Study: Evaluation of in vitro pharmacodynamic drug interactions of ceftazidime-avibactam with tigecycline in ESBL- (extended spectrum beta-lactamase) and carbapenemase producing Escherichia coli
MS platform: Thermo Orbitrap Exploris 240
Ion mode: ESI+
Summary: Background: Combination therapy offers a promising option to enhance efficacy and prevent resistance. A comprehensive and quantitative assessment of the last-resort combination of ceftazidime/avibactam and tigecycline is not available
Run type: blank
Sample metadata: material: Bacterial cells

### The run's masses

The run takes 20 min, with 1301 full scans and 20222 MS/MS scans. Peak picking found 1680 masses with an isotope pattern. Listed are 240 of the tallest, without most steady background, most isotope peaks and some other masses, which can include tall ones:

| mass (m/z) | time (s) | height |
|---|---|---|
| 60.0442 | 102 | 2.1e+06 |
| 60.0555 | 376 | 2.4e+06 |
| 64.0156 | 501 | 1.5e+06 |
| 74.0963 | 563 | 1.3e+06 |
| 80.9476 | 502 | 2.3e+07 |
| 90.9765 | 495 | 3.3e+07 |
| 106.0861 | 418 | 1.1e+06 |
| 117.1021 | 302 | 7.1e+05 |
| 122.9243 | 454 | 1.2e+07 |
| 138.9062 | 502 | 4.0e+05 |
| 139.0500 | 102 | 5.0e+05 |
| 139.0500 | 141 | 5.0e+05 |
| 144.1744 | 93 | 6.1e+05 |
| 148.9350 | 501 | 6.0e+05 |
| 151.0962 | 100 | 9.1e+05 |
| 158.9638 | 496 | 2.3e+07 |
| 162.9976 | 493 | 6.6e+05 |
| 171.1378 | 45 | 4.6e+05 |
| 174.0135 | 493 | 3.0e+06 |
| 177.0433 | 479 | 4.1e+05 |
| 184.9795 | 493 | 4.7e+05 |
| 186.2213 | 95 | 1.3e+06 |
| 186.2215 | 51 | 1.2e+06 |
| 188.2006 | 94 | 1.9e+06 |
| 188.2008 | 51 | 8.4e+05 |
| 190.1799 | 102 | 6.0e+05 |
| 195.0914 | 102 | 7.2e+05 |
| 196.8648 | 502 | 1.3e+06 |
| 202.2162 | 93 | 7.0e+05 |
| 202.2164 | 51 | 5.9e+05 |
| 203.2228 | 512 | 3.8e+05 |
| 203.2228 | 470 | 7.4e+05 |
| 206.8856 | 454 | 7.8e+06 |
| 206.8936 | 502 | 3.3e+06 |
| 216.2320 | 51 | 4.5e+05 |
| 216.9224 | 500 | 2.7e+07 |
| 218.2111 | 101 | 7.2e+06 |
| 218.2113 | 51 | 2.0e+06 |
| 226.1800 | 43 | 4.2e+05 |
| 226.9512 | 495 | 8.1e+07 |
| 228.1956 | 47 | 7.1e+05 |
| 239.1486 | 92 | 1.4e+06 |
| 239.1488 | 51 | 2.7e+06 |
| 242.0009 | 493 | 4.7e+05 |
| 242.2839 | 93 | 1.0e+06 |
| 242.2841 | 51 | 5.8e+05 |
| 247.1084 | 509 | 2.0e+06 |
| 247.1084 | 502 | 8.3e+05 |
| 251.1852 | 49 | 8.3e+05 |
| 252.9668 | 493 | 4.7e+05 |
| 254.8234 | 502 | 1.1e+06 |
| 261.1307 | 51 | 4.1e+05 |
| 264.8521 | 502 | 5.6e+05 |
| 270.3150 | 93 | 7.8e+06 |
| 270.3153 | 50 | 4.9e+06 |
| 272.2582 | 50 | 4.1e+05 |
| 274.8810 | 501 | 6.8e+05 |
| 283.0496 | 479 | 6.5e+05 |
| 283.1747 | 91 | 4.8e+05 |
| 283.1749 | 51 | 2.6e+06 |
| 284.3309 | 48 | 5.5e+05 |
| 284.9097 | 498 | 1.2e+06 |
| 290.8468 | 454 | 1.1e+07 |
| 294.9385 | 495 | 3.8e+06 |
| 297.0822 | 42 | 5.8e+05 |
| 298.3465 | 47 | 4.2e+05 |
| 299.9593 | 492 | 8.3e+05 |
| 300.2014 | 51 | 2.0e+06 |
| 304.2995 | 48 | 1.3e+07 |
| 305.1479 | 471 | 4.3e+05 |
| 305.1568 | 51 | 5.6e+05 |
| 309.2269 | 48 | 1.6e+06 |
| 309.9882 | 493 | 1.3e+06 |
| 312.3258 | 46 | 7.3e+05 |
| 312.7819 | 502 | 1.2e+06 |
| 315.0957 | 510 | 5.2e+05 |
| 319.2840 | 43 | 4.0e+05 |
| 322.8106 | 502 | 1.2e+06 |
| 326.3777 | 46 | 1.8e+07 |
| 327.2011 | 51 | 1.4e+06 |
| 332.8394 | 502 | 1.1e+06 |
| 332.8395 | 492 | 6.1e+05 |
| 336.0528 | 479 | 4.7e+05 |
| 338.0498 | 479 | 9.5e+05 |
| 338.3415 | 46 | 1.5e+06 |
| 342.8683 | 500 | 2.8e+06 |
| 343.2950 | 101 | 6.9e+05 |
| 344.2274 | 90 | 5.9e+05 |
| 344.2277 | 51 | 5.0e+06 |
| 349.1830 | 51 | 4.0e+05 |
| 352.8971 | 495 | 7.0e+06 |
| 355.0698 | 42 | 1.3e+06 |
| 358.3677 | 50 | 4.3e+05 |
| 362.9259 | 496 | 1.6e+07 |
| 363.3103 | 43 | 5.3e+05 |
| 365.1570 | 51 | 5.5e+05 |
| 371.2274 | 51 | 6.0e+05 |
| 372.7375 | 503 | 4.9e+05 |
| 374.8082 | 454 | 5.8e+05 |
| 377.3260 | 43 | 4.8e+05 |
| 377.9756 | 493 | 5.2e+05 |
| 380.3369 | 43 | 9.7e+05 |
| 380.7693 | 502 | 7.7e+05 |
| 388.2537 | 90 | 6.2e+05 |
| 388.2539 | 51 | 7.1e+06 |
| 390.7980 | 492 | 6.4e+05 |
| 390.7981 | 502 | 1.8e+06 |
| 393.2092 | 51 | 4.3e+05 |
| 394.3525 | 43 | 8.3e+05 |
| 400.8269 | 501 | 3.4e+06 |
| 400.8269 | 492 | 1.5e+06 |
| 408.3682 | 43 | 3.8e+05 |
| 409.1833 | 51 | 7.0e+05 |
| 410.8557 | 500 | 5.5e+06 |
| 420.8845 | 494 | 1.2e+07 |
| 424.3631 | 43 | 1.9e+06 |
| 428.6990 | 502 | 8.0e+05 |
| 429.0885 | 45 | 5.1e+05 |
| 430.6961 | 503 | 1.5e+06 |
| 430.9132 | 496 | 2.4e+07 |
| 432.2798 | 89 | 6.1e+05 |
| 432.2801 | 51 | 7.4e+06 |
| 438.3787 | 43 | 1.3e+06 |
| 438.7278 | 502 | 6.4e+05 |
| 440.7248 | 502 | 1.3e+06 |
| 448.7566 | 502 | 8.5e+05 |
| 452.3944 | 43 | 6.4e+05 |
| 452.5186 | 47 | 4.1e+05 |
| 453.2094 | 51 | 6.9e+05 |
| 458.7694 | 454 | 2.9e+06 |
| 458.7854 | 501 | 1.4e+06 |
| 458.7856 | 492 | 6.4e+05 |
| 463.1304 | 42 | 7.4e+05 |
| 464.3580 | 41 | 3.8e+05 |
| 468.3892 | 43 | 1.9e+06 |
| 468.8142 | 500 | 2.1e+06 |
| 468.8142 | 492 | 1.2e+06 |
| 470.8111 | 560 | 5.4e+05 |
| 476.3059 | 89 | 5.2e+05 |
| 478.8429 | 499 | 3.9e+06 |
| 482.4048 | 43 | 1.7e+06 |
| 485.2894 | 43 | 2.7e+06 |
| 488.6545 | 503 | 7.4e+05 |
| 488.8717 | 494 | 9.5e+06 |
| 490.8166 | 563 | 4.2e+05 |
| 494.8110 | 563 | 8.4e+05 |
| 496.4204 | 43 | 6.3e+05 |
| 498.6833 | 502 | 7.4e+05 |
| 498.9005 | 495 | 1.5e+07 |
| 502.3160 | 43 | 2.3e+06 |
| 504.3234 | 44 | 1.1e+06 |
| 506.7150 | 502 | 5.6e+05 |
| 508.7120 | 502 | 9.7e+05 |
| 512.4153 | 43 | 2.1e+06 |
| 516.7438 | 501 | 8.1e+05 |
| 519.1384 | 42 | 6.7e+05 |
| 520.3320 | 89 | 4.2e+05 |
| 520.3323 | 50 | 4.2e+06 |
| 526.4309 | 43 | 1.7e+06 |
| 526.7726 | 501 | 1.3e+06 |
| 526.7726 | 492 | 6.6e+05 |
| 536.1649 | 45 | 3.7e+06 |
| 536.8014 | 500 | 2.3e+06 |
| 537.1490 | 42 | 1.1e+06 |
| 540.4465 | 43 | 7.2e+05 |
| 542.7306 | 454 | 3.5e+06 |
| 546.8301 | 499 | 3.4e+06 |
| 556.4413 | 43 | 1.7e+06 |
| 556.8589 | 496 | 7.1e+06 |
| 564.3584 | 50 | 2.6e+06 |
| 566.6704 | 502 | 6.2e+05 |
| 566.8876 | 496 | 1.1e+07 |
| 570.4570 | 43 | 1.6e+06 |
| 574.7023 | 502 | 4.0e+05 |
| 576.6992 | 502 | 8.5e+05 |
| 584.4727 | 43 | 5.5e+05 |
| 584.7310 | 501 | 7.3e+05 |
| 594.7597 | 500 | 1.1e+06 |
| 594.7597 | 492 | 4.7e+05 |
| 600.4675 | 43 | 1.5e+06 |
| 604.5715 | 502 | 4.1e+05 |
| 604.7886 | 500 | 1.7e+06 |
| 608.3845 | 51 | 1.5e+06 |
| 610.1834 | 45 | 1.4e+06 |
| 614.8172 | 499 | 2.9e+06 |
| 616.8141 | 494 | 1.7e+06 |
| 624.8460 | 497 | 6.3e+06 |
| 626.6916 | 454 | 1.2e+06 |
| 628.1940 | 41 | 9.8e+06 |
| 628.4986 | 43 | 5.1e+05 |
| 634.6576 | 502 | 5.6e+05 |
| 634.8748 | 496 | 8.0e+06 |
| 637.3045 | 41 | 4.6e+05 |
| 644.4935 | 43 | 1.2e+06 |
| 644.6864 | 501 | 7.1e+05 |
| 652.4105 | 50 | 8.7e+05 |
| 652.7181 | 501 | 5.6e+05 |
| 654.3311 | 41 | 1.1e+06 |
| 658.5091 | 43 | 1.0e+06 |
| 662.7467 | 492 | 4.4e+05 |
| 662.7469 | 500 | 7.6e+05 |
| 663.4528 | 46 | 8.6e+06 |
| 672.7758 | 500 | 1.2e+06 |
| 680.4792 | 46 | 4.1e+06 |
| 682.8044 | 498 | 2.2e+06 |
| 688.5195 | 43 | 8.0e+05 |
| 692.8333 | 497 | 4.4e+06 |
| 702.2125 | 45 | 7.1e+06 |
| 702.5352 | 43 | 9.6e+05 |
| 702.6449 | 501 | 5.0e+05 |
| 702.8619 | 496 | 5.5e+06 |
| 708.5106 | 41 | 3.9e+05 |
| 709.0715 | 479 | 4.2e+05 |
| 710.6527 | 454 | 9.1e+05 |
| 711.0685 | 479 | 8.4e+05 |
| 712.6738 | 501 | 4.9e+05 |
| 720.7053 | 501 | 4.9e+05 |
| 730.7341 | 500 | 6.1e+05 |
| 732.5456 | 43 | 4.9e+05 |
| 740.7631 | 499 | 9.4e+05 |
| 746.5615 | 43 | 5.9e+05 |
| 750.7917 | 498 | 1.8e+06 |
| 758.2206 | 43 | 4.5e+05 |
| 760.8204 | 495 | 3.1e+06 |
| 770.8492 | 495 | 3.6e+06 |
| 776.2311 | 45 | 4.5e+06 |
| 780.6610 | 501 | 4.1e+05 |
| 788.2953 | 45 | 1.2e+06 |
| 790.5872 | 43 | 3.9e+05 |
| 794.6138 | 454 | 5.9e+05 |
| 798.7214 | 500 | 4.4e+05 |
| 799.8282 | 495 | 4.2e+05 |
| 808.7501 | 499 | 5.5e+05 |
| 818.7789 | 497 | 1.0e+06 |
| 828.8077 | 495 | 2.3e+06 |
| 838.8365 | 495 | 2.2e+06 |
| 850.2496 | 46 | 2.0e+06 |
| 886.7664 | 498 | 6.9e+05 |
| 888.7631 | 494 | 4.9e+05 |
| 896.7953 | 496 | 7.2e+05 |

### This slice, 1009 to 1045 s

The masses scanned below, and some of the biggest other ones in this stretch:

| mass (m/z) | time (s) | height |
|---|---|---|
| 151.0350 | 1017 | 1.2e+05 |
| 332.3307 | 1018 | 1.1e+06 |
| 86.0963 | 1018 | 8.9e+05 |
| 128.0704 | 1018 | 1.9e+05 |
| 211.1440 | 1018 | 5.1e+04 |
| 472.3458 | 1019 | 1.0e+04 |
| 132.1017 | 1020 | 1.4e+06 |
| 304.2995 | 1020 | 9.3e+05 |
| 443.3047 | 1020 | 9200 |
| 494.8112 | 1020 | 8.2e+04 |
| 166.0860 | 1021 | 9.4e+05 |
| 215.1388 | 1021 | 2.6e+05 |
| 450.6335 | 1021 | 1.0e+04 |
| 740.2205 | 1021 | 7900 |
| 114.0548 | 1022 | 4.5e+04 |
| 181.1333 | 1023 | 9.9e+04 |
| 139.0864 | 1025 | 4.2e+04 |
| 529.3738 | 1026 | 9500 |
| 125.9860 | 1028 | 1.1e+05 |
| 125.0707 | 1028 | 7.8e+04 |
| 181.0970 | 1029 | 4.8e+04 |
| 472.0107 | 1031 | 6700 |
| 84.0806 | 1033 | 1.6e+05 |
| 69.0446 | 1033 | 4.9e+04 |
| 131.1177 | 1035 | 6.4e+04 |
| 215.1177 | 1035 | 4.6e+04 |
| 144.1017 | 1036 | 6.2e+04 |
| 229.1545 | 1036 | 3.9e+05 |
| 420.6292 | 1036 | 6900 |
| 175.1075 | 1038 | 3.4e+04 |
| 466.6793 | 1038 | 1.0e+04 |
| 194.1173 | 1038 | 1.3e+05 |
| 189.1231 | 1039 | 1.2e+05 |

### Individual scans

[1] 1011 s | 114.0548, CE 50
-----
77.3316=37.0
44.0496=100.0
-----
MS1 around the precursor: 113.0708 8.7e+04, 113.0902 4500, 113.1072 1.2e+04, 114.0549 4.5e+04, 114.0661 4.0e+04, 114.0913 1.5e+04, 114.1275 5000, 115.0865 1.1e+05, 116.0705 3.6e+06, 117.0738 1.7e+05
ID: Likely formula C5H7NO2 ([M+H]+, ion C5H8NO2+). A better scan would help confirm this. The spectrum may be mixed.
Assigned peaks: m/z 44.0496 C2H6N+
Possible structures for C5H7NO2 [M+H]+ (probability): 0.10 1-Pyrroline-5-carboxylic acid, O=C(O)C1CCC=N1; 0.05 Propargylglycine, C#CCC(N)C(=O)O; 0.05 Acetic acid, 2-(prop-2-ynylamino)-, C#CCNCC(=O)O; 0.80 other

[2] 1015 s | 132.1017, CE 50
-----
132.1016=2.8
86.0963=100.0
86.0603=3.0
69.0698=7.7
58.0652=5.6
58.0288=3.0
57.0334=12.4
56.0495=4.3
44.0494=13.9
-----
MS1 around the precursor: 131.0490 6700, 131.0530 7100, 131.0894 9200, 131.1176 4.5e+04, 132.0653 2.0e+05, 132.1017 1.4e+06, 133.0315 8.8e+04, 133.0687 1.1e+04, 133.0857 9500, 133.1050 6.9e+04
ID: [M+H]+ of C6H13NO2; probably Leucine, CC(C)CC(N)C(=O)O or a near isomer.
Assigned peaks: m/z 132.1016 precursor; m/z 86.0963 C5H12N+; m/z 69.0698 C5H9+; m/z 58.0652 C3H8N+; m/z 57.0334 C3H5O+; m/z 56.0495 C3H6N+; m/z 44.0494 C2H6N+

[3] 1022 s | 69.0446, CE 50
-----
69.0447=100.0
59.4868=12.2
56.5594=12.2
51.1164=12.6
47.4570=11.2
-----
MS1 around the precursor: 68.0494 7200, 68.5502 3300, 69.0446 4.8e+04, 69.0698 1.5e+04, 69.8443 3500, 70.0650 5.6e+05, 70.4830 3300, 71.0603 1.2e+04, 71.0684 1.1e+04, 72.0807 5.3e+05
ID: Composition C3H5N2+; not identified further. Possibly formed in the source.

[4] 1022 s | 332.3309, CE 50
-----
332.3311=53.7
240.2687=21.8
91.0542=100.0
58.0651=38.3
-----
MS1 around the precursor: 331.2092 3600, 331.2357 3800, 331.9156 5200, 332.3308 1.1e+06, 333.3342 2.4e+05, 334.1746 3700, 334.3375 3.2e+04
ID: Composition C23H42N+; not identified further.
Assigned peaks: m/z 332.3311 precursor; m/z 240.2687 C16H34N+; m/z 91.0542 C7H7+; m/z 58.0651 C3H8N+

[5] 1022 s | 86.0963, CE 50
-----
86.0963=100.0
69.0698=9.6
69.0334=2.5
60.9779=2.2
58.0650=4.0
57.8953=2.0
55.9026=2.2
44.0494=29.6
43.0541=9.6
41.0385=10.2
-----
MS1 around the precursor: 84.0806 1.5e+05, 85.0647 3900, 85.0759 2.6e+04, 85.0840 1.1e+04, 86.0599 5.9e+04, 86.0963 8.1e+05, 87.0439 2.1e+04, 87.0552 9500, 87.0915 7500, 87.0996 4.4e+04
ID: Composition C5H12N+; not identified further. Possibly formed in the source.
Assigned peaks: m/z 86.0963 precursor; m/z 69.0698 C5H9+; m/z 58.0650 C3H8N+; m/z 44.0494 C2H6N+; m/z 43.0541 C3H7+; m/z 41.0385 C3H5+

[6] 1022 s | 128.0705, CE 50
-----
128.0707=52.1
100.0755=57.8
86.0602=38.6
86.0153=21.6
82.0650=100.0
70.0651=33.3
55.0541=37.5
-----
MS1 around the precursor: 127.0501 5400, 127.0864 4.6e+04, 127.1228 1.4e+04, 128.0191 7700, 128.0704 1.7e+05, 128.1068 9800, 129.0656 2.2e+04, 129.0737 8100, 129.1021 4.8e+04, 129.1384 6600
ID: Composition C6H10NO2+; not identified further.
Assigned peaks: m/z 128.0707 precursor; m/z 100.0755 C5H10NO+; m/z 86.0602 C4H8NO+; m/z 82.0650 C5H8N+; m/z 70.0651 C4H8N+; m/z 55.0541 C4H7+

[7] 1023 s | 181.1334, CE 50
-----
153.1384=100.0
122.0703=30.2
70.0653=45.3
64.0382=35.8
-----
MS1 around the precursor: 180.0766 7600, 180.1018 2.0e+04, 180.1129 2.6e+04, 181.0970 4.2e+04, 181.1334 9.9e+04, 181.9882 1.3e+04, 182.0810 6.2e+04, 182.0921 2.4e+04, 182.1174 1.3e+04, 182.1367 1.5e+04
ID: Composition C10H17N2O+; not identified further.
Assigned peaks: m/z 153.1384 C9H17N2+; m/z 70.0653 C4H8N+
Possible structures for C10H16N2O [M+H]+ (probability): 0.09 Smipine, O=CN1CCCCC1C1=NCCC1; 0.06 2-(3,4-dihydro-2H-pyrrol-4-yl)piperidine-1-carbaldehyde, O=CN1CCCCC1C1C=NCC1; 0.04 CC1C=CCN2CCCC2C(=O)N1; 0.81 other

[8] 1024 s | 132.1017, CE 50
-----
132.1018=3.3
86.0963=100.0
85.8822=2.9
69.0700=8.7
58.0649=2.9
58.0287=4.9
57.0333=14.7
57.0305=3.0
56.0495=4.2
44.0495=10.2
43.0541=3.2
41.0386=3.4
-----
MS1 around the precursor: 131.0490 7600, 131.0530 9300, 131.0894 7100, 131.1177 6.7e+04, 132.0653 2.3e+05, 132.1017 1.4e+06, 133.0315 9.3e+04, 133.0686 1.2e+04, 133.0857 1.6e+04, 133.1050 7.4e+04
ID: [M+H]+ of C6H13NO2. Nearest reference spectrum Leucine, C(C(C)C)C(N)C(=O)O; the fit is partial, so an isomer is as likely. Alternative with the same formula: Norleucine (CCCCC(N)C(=O)O).
Assigned peaks: m/z 132.1018 precursor; m/z 86.0963 C5H12N+; m/z 69.0700 C5H9+; m/z 44.0495 C2H6N+; m/z 43.0541 C3H7+; m/z 41.0386 C3H5+

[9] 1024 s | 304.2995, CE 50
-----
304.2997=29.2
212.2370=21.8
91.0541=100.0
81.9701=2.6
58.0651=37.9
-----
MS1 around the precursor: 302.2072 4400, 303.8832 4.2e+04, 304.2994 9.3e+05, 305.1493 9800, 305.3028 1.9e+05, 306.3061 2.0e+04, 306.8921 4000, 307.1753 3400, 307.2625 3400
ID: Benzododecinium, CCCCCCCCCCCC[N+](C)(C)Cc1ccccc1 or a close isomer (C21H38N, [M]+).
Assigned peaks: m/z 304.2997 precursor; m/z 212.2370 C14H30N+; m/z 91.0541 C7H7+; m/z 58.0651 C3H8N+

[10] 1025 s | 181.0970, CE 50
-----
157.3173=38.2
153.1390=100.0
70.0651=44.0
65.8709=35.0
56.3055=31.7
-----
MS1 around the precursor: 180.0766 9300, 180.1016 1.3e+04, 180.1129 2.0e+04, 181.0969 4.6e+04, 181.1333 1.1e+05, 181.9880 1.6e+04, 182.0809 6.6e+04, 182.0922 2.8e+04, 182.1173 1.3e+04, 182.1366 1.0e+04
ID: Ion formula probably C9H13N2O2+. Much of the strong signal is not assigned to this ion. The spectrum may be mixed.

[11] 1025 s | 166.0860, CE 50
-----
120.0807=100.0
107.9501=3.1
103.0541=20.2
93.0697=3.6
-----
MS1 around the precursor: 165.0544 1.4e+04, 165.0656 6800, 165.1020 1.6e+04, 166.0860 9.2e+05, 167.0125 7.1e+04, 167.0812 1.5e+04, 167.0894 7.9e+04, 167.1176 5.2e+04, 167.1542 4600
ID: Best structure, with high confidence: Phenylalanine, NC(Cc1ccccc1)C(=O)O (C9H11NO2, [M+H]+).
Assigned peaks: m/z 120.0807 C8H10N+ phenylalanine immonium; m/z 103.0541 C8H7+
Possible structures for C9H11NO2 [M+H]+ (probability): 0.95 Phenylalanine, NC(Cc1ccccc1)C(=O)O; 0.05 other

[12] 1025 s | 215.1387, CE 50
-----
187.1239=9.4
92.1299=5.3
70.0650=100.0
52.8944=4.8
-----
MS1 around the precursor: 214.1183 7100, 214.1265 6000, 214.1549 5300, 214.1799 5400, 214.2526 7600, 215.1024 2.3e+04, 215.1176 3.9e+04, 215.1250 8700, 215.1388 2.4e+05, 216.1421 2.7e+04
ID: Composition C10H19N2O3+; not identified further.
Assigned peaks: m/z 70.0650 C4H8N+

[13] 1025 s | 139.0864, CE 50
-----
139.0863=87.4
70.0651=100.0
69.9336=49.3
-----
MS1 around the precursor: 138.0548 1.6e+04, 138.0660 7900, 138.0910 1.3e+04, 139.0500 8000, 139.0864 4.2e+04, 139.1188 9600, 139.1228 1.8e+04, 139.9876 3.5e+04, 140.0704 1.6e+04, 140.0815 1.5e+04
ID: Composition C7H11N2O+; not identified further. This ion alone may not settle the call.
Assigned peaks: m/z 139.0863 precursor; m/z 70.0651 C4H8N+

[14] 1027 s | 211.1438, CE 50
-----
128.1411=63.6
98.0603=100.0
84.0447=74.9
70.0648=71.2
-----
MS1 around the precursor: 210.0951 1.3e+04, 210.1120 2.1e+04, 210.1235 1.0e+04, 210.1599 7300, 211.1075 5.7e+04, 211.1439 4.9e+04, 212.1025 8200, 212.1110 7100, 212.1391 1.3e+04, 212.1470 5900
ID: Composition C11H19N2O2+; not identified further.
Assigned peaks: m/z 98.0603 C5H8NO+; m/z 84.0447 C4H6NO+; m/z 70.0648 C4H8N+
Possible structures for C11H18N2O2 [M+H]+ (probability): 0.26 Cyclo(proline-leucine), CC(C)CC1NC(=O)C2CCCN2C1=O; 0.74 other

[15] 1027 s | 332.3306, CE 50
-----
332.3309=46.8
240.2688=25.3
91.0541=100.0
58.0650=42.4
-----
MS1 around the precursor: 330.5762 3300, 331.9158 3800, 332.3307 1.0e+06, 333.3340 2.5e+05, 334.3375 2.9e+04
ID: Benzyl-dimethyl-tetradecylammonium, CCCCCCCCCCCCCC[N+](C)(C)Cc1ccccc1 or a close isomer (C23H42N, [M]+).
Assigned peaks: m/z 332.3309 precursor; m/z 240.2688 C16H34N+; m/z 91.0541 C7H7+; m/z 58.0650 C3H8N+

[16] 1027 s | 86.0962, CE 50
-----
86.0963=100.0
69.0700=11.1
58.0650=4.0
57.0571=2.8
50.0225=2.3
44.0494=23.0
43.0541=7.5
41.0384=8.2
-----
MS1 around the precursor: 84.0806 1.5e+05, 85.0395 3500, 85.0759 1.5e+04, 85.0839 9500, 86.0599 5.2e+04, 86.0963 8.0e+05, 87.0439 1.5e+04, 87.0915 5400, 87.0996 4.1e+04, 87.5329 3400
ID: Composition C5H12N+; not identified further.
Assigned peaks: m/z 86.0963 precursor; m/z 69.0700 C5H9+; m/z 58.0650 C3H8N+; m/z 44.0494 C2H6N+; m/z 43.0541 C3H7+; m/z 41.0384 C3H5+

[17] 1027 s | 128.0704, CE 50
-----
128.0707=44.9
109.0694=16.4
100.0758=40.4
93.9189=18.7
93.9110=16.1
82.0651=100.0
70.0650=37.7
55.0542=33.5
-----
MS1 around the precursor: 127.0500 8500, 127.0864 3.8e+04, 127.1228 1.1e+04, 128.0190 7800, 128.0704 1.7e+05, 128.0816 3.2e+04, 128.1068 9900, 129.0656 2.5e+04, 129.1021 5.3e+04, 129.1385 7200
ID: Composition C6H10NO2+; not identified further.
Assigned peaks: m/z 128.0707 precursor; m/z 100.0758 C5H10NO+; m/z 82.0651 C5H8N+; m/z 70.0650 C4H8N+; m/z 55.0542 C4H7+
Possible structures (probability): 0.31 O=C(O)C1=NCCCC1 as [M+H]+; 0.07 Isoguvacine, O=C(O)C1=CCNCC1 as [M+H]+; 0.04 O=C(O)C1CCC(O)CN1 as [M+H-H2O]+; 0.04 4-Methylene-proline, C=C1CNC(C(=O)O)C1 as [M+H]+; 0.54 other

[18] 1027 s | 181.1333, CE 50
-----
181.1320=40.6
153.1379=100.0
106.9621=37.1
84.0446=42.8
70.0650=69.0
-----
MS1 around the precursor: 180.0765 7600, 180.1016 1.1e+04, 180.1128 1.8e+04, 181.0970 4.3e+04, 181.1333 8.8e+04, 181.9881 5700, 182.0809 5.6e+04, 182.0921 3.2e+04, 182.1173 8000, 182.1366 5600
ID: Composition C10H17N2O+; not identified further.
Assigned peaks: m/z 181.1320 precursor; m/z 153.1379 C9H17N2+; m/z 84.0446 C4H6NO+; m/z 70.0650 C4H8N+

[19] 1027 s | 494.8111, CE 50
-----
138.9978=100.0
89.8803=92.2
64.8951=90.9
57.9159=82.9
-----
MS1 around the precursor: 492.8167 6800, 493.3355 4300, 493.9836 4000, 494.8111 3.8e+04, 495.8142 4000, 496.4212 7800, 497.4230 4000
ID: Reads as inorganic or metal-containing ion.

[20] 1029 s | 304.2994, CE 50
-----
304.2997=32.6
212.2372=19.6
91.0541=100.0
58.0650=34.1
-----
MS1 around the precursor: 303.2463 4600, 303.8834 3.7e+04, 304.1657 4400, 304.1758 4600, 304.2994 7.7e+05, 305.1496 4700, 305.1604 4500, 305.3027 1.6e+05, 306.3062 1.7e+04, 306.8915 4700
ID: Benzododecinium, CCCCCCCCCCCC[N+](C)(C)Cc1ccccc1 or a close isomer (C21H38N, [M]+).
Assigned peaks: m/z 304.2997 precursor; m/z 212.2372 C14H30N+; m/z 91.0541 C7H7+; m/z 58.0650 C3H8N+

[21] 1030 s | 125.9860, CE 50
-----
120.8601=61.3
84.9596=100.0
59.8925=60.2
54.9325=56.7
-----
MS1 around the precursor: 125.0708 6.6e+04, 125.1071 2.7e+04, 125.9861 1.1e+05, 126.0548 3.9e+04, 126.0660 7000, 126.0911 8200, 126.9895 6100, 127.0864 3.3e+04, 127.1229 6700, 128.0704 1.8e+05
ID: Reads as inorganic or metal-containing ion.

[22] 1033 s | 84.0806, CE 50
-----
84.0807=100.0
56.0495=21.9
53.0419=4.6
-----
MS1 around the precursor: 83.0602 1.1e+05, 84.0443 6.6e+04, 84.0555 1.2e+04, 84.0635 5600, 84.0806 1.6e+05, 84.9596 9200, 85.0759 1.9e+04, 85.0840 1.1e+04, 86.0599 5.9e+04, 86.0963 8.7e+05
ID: Composition C5H10N+; not identified further.
Assigned peaks: m/z 84.0807 precursor; m/z 56.0495 C3H6N+

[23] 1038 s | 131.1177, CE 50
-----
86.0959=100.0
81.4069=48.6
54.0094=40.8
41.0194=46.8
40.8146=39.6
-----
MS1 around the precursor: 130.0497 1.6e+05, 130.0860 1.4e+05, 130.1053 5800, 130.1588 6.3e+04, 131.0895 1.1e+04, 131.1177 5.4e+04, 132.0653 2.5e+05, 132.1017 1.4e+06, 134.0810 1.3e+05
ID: Likely formula C6H14N2O ([M+H]+, ion C6H15N2O+).
Assigned peaks: m/z 86.0959 C5H12N+
Possible structures for C6H14N2O [M+H]+ (probability): 0.09 isoleucinamide, CCC(C)C(N)C(N)=O; 0.05 CC(C)CC(N)C(N)=O; 0.86 other

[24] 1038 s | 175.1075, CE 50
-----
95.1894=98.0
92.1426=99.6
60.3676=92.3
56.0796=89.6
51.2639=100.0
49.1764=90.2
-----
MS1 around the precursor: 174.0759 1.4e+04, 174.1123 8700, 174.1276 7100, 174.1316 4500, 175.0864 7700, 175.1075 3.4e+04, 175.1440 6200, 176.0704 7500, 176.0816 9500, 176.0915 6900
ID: Composition C7H15N2O3+; not identified further. A better scan would help confirm this. Much of the strong signal is not assigned to this ion.

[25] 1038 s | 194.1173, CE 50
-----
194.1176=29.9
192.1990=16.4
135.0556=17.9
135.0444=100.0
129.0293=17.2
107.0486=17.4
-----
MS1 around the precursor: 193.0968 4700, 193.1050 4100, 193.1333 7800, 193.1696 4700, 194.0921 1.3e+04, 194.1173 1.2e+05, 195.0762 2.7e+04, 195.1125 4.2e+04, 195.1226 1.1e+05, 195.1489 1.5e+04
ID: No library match. No formula scored well. Neutral losses: C3H9N to 135.0444.

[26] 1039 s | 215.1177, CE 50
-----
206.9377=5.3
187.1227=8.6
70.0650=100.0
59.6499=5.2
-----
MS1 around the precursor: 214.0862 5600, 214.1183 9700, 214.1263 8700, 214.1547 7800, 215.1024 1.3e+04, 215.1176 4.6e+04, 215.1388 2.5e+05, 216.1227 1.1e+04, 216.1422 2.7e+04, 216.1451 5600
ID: Composition C13H15N2O+; not identified further. The spectrum may be mixed.
Assigned peaks: m/z 187.1227 C12H15N2+; m/z 70.0650 C4H8N+

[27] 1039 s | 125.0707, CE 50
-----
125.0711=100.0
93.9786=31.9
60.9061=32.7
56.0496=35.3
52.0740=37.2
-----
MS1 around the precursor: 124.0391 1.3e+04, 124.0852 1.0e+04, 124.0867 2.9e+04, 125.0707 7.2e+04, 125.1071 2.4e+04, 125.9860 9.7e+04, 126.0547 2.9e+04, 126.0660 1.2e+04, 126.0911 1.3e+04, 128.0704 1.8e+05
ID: Composition C6H9N2O+; not identified further. This ion alone may not settle the call.

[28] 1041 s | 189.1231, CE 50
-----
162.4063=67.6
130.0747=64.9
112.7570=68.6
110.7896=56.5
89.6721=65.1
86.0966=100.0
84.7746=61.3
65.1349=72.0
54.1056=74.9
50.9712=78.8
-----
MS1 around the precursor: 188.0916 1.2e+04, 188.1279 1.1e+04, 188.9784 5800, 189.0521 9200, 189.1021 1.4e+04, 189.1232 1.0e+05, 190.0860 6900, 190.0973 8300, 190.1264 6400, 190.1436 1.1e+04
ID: Likely formula C8H16N2O3 ([M+H]+, ion C8H17N2O3+). Much of the strong signal is not assigned to this ion.

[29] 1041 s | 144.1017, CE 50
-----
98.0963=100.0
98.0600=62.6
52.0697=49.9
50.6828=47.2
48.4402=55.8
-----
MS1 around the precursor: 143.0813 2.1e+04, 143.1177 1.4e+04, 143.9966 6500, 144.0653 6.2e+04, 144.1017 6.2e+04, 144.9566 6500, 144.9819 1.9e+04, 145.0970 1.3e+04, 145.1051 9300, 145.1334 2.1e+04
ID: Composition C7H14NO2+; not identified further. The spectrum may be mixed.
Assigned peaks: m/z 98.0963 C6H12N+; m/z 98.0600 C5H8NO+

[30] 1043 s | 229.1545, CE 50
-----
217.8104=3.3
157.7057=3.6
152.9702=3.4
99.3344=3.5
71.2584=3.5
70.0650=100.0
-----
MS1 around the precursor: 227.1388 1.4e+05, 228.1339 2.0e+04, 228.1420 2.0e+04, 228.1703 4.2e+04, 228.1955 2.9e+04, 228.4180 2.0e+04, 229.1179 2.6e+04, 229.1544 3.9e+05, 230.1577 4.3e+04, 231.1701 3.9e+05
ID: Ion formula probably C11H21N2O3+.
Assigned peaks: m/z 70.0650 C4H8N+

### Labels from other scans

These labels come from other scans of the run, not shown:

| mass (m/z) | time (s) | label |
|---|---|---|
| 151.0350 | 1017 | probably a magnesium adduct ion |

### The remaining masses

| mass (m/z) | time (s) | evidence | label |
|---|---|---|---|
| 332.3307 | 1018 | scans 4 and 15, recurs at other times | Benzyl-dimethyl-tetradecylammonium or an isomer, C23H42N [M]+, usually a lab contaminant (perhaps background, or a peak's tail) |
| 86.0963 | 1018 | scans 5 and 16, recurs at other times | C5H12N+ (perhaps background, or a peak's tail) |
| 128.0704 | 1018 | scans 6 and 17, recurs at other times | C6H10NO2+ (perhaps background, or a peak's tail) |
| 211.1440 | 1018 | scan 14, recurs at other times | C11H19N2O2+ (perhaps background, or a peak's tail) |
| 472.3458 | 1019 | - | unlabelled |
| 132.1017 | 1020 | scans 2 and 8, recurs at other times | likely Leucine or an isomer, C6H13NO2 [M+H]+ (perhaps background, or a peak's tail) |
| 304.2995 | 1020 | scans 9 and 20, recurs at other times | Benzododecinium or an isomer, C21H38N [M]+, usually a lab contaminant (perhaps background, or a peak's tail) |
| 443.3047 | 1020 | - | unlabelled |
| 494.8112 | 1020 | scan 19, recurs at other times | probably an inorganic or metal-containing ion (perhaps background, or a peak's tail) |
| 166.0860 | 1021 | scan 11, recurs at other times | Phenylalanine, C9H11NO2 [M+H]+ (perhaps background, or a peak's tail) |
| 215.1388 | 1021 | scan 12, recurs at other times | C10H19N2O3+ (perhaps background, or a peak's tail) |
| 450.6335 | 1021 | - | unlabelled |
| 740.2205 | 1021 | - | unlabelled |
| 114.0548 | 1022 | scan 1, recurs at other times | probably C5H7NO2 [M+H]+ (the spectrum may be mixed) (perhaps background, or a peak's tail) |
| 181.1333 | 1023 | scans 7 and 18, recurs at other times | C10H17N2O+ (perhaps background, or a peak's tail) |
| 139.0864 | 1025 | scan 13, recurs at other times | probably C7H11N2O+ (perhaps background, or a peak's tail) |
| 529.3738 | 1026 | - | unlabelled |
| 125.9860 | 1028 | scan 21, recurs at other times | probably an inorganic or metal-containing ion (perhaps background, or a peak's tail) |
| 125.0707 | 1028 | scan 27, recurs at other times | probably C6H9N2O+ (perhaps background, or a peak's tail) |
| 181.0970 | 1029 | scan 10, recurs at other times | tentatively C9H13N2O2+ (the spectrum may be mixed) (perhaps background, or a peak's tail) |
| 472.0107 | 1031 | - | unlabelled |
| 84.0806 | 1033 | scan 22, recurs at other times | C5H10N+ (perhaps background, or a peak's tail) |
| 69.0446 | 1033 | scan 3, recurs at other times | probably C3H5N2+ (perhaps background, or a peak's tail) |
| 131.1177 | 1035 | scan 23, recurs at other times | probably C6H14N2O [M+H]+ (perhaps background, or a peak's tail) |
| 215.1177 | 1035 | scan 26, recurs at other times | C13H15N2O+ (the spectrum may be mixed) (perhaps background, or a peak's tail) |
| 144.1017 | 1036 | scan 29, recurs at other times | C7H14NO2+ (the spectrum may be mixed) (perhaps background, or a peak's tail) |
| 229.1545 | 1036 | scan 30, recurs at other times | tentatively C11H21N2O3+ (perhaps background, or a peak's tail) |
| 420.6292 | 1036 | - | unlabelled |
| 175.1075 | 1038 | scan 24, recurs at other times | probably C7H15N2O3+ (the spectrum may be mixed) (perhaps background, or a peak's tail) |
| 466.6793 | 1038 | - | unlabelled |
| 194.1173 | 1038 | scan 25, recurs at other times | unlabelled (perhaps background, or a peak's tail) |
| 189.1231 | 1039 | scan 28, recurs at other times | probably C8H16N2O3 [M+H]+ (the spectrum may be mixed) (perhaps background, or a peak's tail) |